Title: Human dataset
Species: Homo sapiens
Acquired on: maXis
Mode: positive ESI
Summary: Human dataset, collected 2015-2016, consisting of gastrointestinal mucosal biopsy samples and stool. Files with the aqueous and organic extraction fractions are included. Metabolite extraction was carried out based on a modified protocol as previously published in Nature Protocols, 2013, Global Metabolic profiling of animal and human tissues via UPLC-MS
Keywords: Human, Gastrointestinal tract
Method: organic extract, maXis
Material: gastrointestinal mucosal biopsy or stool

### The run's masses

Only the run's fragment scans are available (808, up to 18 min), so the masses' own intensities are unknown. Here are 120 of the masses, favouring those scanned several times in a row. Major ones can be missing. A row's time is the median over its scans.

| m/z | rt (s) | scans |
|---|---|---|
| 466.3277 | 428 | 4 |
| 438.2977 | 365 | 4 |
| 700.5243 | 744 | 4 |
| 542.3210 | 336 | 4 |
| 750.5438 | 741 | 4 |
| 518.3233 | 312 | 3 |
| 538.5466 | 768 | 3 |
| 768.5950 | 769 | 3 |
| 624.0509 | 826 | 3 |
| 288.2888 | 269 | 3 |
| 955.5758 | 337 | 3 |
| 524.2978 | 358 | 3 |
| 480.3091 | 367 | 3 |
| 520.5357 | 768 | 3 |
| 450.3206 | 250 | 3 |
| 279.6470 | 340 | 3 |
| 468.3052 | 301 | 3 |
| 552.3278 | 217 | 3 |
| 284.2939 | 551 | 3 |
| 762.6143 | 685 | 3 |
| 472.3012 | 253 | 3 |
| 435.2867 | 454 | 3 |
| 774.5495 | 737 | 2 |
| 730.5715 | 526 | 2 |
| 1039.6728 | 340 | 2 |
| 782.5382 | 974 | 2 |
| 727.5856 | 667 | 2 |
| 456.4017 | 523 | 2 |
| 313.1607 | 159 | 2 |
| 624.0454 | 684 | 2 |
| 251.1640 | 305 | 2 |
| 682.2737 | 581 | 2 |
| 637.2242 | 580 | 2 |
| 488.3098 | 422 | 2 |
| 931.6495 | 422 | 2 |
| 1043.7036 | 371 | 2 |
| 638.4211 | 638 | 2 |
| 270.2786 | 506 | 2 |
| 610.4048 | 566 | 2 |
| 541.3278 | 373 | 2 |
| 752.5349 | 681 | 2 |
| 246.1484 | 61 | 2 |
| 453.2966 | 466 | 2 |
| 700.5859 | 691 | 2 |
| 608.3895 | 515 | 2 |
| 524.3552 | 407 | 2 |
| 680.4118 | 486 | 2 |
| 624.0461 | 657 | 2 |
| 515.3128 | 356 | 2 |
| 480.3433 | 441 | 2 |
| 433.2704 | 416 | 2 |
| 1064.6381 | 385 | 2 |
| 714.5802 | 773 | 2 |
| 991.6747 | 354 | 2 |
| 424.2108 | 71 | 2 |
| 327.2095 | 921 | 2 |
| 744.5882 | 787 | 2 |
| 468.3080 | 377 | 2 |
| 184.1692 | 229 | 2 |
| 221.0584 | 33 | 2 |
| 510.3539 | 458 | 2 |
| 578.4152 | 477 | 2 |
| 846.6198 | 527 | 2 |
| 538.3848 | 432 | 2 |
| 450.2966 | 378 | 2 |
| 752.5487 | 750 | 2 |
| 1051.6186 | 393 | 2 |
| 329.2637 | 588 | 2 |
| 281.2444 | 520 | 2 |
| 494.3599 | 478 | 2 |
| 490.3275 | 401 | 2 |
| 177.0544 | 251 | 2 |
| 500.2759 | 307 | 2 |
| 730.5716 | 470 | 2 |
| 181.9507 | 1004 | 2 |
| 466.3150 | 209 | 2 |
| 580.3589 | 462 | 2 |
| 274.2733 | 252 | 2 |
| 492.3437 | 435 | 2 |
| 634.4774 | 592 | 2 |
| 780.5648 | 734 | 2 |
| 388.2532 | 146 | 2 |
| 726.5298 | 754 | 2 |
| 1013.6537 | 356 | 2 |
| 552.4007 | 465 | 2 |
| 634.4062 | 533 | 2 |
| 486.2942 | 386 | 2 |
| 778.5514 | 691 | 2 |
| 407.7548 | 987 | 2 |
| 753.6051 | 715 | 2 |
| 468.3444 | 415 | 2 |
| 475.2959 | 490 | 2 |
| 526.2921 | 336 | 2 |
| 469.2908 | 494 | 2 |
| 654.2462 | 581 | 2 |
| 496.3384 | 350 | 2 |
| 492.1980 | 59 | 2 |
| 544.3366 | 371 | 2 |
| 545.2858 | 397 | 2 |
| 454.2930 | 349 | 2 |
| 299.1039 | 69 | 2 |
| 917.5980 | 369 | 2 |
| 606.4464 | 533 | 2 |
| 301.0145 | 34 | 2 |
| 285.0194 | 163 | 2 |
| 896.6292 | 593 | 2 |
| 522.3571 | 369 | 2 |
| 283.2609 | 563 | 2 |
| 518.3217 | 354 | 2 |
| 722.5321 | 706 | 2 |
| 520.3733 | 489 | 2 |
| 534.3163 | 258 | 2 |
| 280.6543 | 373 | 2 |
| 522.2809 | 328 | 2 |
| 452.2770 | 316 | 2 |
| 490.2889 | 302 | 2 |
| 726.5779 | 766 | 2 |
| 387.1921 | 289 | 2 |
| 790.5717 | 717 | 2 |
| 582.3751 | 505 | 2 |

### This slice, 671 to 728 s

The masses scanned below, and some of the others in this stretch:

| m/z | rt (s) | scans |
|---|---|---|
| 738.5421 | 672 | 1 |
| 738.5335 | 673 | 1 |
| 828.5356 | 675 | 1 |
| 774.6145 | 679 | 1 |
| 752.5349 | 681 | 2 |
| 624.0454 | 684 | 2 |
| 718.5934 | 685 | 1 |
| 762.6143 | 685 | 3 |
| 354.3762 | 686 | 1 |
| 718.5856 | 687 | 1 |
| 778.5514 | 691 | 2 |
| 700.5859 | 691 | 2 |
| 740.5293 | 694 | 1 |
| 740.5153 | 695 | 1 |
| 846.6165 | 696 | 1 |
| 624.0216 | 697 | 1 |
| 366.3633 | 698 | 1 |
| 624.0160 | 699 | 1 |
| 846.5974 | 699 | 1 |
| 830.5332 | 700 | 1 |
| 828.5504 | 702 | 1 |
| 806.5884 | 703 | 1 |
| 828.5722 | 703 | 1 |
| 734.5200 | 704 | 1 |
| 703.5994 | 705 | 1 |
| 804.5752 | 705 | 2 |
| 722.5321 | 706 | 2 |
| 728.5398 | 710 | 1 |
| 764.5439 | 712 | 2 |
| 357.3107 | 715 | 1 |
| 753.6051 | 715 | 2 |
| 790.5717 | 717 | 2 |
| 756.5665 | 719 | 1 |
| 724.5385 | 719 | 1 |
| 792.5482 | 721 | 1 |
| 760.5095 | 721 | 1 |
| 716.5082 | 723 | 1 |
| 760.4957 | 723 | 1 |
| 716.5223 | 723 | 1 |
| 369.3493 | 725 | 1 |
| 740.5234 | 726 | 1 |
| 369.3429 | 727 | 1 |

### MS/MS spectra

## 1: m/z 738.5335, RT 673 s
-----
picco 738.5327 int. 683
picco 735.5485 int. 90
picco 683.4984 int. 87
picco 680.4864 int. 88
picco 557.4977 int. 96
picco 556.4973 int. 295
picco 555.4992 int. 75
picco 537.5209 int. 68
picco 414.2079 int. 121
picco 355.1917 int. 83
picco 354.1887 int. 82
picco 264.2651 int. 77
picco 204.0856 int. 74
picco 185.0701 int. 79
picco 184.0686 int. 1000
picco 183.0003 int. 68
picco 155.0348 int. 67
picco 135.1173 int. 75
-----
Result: By mass alone: 135.1173 C10H15+. No formula scored well. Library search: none.

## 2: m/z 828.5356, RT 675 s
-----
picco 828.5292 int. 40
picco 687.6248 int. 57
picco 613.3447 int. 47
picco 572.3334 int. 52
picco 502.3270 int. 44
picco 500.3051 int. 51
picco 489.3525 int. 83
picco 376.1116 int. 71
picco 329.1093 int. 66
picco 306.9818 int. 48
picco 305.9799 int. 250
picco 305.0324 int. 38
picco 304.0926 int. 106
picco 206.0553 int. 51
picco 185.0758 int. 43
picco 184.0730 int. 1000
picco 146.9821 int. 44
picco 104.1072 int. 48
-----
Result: Likely formula C44H78NO11P ([M+H]+, ion C44H79NO11P+). Class: Glycerophospholipids.
Fragment ions:
828.5292 precursor
613.3447 C32H54O9P+
572.3334 C29H51NO8P+
502.3270 C26H49NO6P+
489.3525 C30H49O5+
304.0926 C12H19NO6P+
206.0553 C7H13NO4P+
104.1072 C5H14NO+

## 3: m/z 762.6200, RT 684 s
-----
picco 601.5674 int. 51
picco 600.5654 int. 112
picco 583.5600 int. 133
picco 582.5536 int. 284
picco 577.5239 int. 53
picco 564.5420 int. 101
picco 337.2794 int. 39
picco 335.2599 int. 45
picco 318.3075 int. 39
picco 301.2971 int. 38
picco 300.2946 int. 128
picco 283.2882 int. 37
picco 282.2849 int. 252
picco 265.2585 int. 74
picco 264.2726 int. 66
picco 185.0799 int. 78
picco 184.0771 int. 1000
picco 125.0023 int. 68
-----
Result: Neutral losses: C6H10O5 to 600.5654, C6H12O6 to 582.5536. No formula scored well. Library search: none.

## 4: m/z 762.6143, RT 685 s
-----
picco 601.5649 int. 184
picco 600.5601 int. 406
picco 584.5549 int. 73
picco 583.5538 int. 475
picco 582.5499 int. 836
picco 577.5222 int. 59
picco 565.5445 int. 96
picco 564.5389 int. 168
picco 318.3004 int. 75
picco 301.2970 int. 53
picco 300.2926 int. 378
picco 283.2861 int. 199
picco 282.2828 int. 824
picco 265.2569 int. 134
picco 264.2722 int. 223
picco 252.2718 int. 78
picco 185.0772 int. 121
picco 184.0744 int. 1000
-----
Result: Neutral losses: C6H10O5 to 600.5601, C6H12O6 to 582.5499. No formula scored well. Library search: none.

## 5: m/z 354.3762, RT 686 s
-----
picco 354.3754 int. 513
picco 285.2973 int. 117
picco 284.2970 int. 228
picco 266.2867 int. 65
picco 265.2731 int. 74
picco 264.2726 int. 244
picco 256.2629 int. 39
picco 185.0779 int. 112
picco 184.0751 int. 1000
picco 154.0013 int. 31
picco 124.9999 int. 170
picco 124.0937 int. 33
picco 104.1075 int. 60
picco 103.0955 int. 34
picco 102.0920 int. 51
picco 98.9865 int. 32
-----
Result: By mass alone: 104.1075 C5H14NO+, 102.0920 C5H12NO+. No formula scored well. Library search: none.

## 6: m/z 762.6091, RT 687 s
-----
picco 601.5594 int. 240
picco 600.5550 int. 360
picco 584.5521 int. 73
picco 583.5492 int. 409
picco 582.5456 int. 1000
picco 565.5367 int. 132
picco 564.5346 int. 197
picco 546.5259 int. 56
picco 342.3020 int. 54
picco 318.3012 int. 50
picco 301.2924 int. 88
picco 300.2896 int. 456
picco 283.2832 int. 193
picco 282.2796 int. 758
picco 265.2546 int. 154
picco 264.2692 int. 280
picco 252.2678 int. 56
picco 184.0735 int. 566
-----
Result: Tentative: HexCer 36:0;O4 (C42H83NO10, [M+H]+). Belongs to hexosylceramide.
Fragment ions:
600.5550 C36H74NO5+
582.5456 C36H72NO4+
564.5346 C36H70NO3+
318.3012 C18H40NO3+
300.2896 C18H38NO2+
282.2796 C18H36NO+

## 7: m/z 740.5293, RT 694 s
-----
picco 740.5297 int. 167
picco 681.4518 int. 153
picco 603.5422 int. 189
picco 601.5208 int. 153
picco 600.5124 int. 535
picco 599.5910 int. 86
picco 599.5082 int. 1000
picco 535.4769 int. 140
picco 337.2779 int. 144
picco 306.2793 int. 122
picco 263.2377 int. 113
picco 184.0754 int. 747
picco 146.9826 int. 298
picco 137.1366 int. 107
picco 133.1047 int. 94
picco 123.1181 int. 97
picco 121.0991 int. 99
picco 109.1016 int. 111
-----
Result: Neutral losses: C3H9N to 681.4518, C2H8NO4P to 599.5082. By mass alone: 109.1016 C8H13+. No formula scored well. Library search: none.

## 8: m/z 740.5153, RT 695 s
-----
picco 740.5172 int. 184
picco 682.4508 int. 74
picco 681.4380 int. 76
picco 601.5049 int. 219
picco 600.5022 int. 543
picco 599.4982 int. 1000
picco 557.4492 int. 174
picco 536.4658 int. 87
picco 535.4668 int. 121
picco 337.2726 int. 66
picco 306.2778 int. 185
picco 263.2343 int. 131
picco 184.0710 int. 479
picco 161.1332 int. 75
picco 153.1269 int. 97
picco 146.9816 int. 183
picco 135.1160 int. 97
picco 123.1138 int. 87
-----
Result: The ion is C41H75NO8P+. Class: Glycerophospholipids.
Fragment ions:
740.5172 precursor
599.4982 C39H67O4+
536.4658 C33H62NO4+
535.4668 C34H63O4+
337.2726 C21H37O3+
306.2778 C20H36NO+
263.2343 C18H31O+
153.1269 C10H17O+
135.1160 C10H15+

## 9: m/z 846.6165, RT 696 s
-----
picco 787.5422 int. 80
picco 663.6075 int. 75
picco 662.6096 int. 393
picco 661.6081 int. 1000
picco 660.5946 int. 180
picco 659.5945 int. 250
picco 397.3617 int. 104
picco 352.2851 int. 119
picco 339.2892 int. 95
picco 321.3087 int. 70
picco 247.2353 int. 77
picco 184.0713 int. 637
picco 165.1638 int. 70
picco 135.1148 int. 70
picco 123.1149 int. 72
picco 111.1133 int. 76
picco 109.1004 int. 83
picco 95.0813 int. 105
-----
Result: Likely formula C46H88NO10P ([M+H]+, ion C46H89NO10P+). Class: Glycerophospholipids.
Fragment ions:
787.5422 C43H80O10P+ loss of C3H9N
661.6081 C43H81O4+
659.5945 C43H79O4+
352.2851 C21H38NO3+
339.2892 C21H39O3+
165.1638 C12H21+
109.1004 C8H13+

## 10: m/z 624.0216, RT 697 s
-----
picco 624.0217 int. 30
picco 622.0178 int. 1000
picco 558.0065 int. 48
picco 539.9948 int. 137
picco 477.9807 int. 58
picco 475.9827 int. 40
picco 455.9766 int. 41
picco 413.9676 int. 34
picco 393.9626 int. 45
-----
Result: Reads as inorganic or metal-containing ion.

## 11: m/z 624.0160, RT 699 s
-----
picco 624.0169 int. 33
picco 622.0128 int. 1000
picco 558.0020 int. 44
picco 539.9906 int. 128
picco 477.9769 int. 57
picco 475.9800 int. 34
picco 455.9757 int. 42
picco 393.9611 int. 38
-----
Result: Reads as inorganic or metal-containing ion.

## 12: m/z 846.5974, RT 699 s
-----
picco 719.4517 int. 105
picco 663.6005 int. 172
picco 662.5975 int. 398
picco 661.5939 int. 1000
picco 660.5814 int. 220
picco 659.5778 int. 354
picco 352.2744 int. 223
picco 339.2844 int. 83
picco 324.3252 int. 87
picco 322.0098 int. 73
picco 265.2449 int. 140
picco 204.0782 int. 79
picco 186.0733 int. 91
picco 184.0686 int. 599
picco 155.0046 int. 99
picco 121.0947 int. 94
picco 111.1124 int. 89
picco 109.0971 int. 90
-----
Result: Best ion formula, uncertain: C49H85NO8P+.

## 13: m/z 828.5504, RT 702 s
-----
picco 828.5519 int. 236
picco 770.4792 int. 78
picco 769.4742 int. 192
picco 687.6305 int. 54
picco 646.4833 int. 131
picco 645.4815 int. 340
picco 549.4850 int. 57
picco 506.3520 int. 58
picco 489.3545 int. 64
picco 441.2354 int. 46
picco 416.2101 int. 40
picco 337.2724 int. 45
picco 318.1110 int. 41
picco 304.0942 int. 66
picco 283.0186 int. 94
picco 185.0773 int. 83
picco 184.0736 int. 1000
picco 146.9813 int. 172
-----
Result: Likely formula C48H78NO8P ([M+H]+, ion C48H79NO8P+). Class: Glycerophospholipids.
Fragment ions:
828.5519 precursor
769.4742 C45H70O8P+ loss of C3H9N
549.4850 C35H65O4+
489.3545 C30H49O5+
337.2724 C21H37O3+

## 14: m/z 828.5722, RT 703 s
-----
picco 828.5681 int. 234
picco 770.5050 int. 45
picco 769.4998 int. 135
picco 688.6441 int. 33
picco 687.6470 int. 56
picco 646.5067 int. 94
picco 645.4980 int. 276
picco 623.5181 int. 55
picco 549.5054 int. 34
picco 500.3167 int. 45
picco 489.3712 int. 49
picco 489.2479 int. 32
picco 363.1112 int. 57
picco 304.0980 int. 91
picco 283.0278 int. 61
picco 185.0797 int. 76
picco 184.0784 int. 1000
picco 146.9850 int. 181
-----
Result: Best ion formula, uncertain: C43H84NNaO10P+. This ion alone may not settle the call.

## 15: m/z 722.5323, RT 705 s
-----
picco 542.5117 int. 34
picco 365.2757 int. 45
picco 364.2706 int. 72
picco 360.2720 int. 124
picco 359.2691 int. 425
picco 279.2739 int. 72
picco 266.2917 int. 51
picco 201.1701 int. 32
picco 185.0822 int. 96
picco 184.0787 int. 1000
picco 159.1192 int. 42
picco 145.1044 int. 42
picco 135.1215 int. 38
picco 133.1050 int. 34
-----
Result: Best ion formula, uncertain: C38H77NO9P+. Much of the strong signal is not assigned to this ion.

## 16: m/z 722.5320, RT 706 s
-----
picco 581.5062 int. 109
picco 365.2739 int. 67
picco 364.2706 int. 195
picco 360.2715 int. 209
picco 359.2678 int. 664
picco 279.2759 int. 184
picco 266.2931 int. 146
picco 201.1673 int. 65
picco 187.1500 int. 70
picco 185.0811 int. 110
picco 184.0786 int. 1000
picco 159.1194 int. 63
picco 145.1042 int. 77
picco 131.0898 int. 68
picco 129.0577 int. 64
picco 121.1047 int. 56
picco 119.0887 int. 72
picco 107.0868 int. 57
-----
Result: Best ion formula, uncertain: C38H77NO9P+. Much of the strong signal is not assigned to this ion.

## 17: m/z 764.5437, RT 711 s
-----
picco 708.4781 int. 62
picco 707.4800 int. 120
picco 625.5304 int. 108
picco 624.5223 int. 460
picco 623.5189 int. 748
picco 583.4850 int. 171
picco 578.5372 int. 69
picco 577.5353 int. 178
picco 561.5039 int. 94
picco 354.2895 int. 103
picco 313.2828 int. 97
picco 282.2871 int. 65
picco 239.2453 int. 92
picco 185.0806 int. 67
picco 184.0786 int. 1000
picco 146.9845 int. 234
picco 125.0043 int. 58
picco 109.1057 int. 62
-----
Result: Best ion formula, uncertain: C40H79NO10P+. Class: Glycerophospholipids. A better scan would help confirm this.
Fragment ions:
708.4781 C36H71NO10P+ loss of C4H8
707.4800 C37H72O10P+ loss of C3H7N
625.5304 C38H74O4P+
623.5189 C38H71O6+
561.5039 C33H69O6+
146.9845 C4H4O4P+

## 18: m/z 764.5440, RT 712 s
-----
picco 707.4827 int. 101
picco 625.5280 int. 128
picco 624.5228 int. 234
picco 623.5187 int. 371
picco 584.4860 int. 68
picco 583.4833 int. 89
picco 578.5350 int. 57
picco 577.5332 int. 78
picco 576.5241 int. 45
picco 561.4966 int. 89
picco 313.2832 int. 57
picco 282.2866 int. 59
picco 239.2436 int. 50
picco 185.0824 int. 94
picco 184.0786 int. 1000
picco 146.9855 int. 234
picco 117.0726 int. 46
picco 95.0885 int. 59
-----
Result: Best ion formula, uncertain: C40H79NO10P+. A better scan would help confirm this.
Fragment ions:
707.4827 C37H72O10P+ loss of C3H7N
625.5280 C38H74O4P+
623.5187 C38H71O6+
584.4860 C34H66NO6+
583.4833 C35H68O4P+
561.4966 C33H70O4P+

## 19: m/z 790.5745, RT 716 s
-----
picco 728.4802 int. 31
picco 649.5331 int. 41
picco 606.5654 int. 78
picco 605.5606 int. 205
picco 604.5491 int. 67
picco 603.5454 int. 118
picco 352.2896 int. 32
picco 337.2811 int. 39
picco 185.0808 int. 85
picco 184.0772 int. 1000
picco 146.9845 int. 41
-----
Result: Best ion formula, uncertain: C46H81NO7P+. A better scan would help confirm this.

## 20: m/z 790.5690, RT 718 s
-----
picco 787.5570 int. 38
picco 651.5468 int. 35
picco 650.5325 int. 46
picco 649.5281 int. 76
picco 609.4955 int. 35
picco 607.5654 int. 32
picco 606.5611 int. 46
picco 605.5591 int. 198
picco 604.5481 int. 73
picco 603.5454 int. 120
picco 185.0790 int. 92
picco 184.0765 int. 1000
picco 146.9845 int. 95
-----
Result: Best ion formula, uncertain: C46H81NO7P+.

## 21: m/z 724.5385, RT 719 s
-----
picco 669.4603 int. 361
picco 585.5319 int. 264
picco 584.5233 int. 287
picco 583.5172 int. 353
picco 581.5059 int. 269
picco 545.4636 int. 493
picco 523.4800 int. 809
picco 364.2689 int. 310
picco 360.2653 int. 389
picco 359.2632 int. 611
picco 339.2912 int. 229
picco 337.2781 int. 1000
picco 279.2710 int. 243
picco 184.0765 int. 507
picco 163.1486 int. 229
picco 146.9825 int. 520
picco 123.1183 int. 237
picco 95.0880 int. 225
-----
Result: Neutral losses: C2H8NO4P to 583.5172. By mass alone: 163.1486 C12H19+. No formula scored well. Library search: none.

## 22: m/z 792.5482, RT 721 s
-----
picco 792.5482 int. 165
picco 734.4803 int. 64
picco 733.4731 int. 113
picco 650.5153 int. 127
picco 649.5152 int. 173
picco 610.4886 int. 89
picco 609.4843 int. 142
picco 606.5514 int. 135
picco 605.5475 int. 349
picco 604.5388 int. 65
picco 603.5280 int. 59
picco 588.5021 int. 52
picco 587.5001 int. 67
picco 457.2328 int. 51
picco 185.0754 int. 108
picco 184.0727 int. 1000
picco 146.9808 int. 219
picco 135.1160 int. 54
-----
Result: Best ion formula, uncertain: C45H79NO8P+. A better scan would help confirm this.
Fragment ions:
792.5482 precursor
733.4731 C42H70O8P+ loss of C3H9N
605.5475 C39H73O4+
587.5001 C38H67O4+
457.2328 C23H38O7P+
135.1160 C10H15+

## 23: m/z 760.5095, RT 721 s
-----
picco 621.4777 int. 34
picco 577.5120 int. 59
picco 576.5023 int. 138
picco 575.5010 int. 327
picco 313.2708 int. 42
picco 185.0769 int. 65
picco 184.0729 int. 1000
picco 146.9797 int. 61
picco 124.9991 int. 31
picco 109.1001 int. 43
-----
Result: Likely formula C40H74NO10P ([M+H]+, ion C40H75NO10P+). Class: Glycerophospholipids.
Fragment ions:
575.5010 C37H67O4+
313.2708 C19H37O3+
109.1001 C8H13+

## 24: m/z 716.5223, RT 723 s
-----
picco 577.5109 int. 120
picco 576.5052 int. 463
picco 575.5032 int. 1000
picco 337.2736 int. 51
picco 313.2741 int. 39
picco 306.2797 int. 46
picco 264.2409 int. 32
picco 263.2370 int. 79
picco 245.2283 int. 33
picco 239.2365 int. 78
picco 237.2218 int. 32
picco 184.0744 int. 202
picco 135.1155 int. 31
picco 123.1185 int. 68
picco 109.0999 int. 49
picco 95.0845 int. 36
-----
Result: The ion is C39H75NO8P+. Class: Glycerophospholipids.
Fragment ions:
575.5032 C37H67O4+
337.2736 C21H37O3+
306.2797 C20H36NO+
263.2370 C18H31O+
239.2365 C16H31O+
109.0999 C8H13+

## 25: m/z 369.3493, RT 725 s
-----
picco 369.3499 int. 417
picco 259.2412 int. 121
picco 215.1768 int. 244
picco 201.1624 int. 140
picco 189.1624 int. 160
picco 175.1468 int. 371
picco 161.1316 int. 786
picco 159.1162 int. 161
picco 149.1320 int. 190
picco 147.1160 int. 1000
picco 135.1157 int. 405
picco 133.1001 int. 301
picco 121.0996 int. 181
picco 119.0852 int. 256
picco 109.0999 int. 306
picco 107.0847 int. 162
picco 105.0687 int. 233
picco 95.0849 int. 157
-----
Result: The ion is C27H45+. Class: Steroids and steroid derivatives.
Fragment ions:
369.3499 precursor
259.2412 C19H31+
215.1768 C16H23+
201.1624 C15H21+
189.1624 C14H21+
175.1468 C13H19+
161.1316 C12H17+
159.1162 C12H15+
149.1320 C11H17+
147.1160 C11H15+
135.1157 C10H15+
133.1001 C10H13+
121.0996 C9H13+
119.0852 C9H11+
109.0999 C8H13+
107.0847 C8H11+
105.0687 C8H9+
95.0849 C7H11+

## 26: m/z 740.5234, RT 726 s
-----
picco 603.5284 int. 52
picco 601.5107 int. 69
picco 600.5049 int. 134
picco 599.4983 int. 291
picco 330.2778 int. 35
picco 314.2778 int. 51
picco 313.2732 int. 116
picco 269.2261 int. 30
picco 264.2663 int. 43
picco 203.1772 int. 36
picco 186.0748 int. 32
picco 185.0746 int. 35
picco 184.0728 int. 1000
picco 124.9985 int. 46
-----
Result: The ion is C41H75NO8P+. Class: Glycerophospholipids.
Fragment ions:
600.5049 C35H71NO4P+
599.4983 C39H67O4+
313.2732 C19H37O3+
264.2663 C18H34N+
124.9985 C2H6O4P+

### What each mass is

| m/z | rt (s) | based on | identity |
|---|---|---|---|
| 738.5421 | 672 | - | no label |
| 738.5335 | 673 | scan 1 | no label |
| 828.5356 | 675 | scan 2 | probably C44H78NO11P [M+H]+ |
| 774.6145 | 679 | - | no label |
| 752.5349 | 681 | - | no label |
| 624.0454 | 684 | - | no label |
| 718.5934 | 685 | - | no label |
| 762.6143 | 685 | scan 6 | tentatively HexCer 36:0;O4 or an isomer, C42H83NO10 [M+H]+ |
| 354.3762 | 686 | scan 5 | no label |
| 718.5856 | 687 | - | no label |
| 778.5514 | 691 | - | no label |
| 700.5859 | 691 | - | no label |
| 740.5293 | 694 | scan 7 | no label |
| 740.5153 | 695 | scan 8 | C41H75NO8P+ |
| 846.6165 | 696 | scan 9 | probably C46H88NO10P [M+H]+ |
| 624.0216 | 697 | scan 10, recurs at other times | probably an inorganic or metal-containing ion (perhaps background, or a peak's tail) |
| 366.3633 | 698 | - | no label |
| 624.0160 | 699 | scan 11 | probably an inorganic or metal-containing ion |
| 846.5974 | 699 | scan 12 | tentatively C49H85NO8P+ |
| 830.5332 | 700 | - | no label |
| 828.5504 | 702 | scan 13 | probably C48H78NO8P [M+H]+ |
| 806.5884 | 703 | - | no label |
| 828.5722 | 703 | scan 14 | tentatively C43H84NNaO10P+ |
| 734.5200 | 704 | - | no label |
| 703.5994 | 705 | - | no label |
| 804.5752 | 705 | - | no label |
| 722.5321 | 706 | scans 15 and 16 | tentatively C38H77NO9P+ (the spectrum may be mixed) |
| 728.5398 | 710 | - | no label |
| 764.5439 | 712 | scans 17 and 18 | tentatively C40H79NO10P+ |
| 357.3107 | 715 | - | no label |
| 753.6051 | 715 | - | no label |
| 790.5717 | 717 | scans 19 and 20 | tentatively C46H81NO7P+ |
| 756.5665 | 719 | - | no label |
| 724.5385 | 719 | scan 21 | no label |
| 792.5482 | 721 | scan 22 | tentatively C45H79NO8P+ |
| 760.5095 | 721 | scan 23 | probably C40H74NO10P [M+H]+ |
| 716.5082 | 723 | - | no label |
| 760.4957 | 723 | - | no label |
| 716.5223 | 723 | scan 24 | C39H75NO8P+ |
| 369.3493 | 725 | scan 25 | C27H45+ |
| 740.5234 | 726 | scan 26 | C41H75NO8P+ |
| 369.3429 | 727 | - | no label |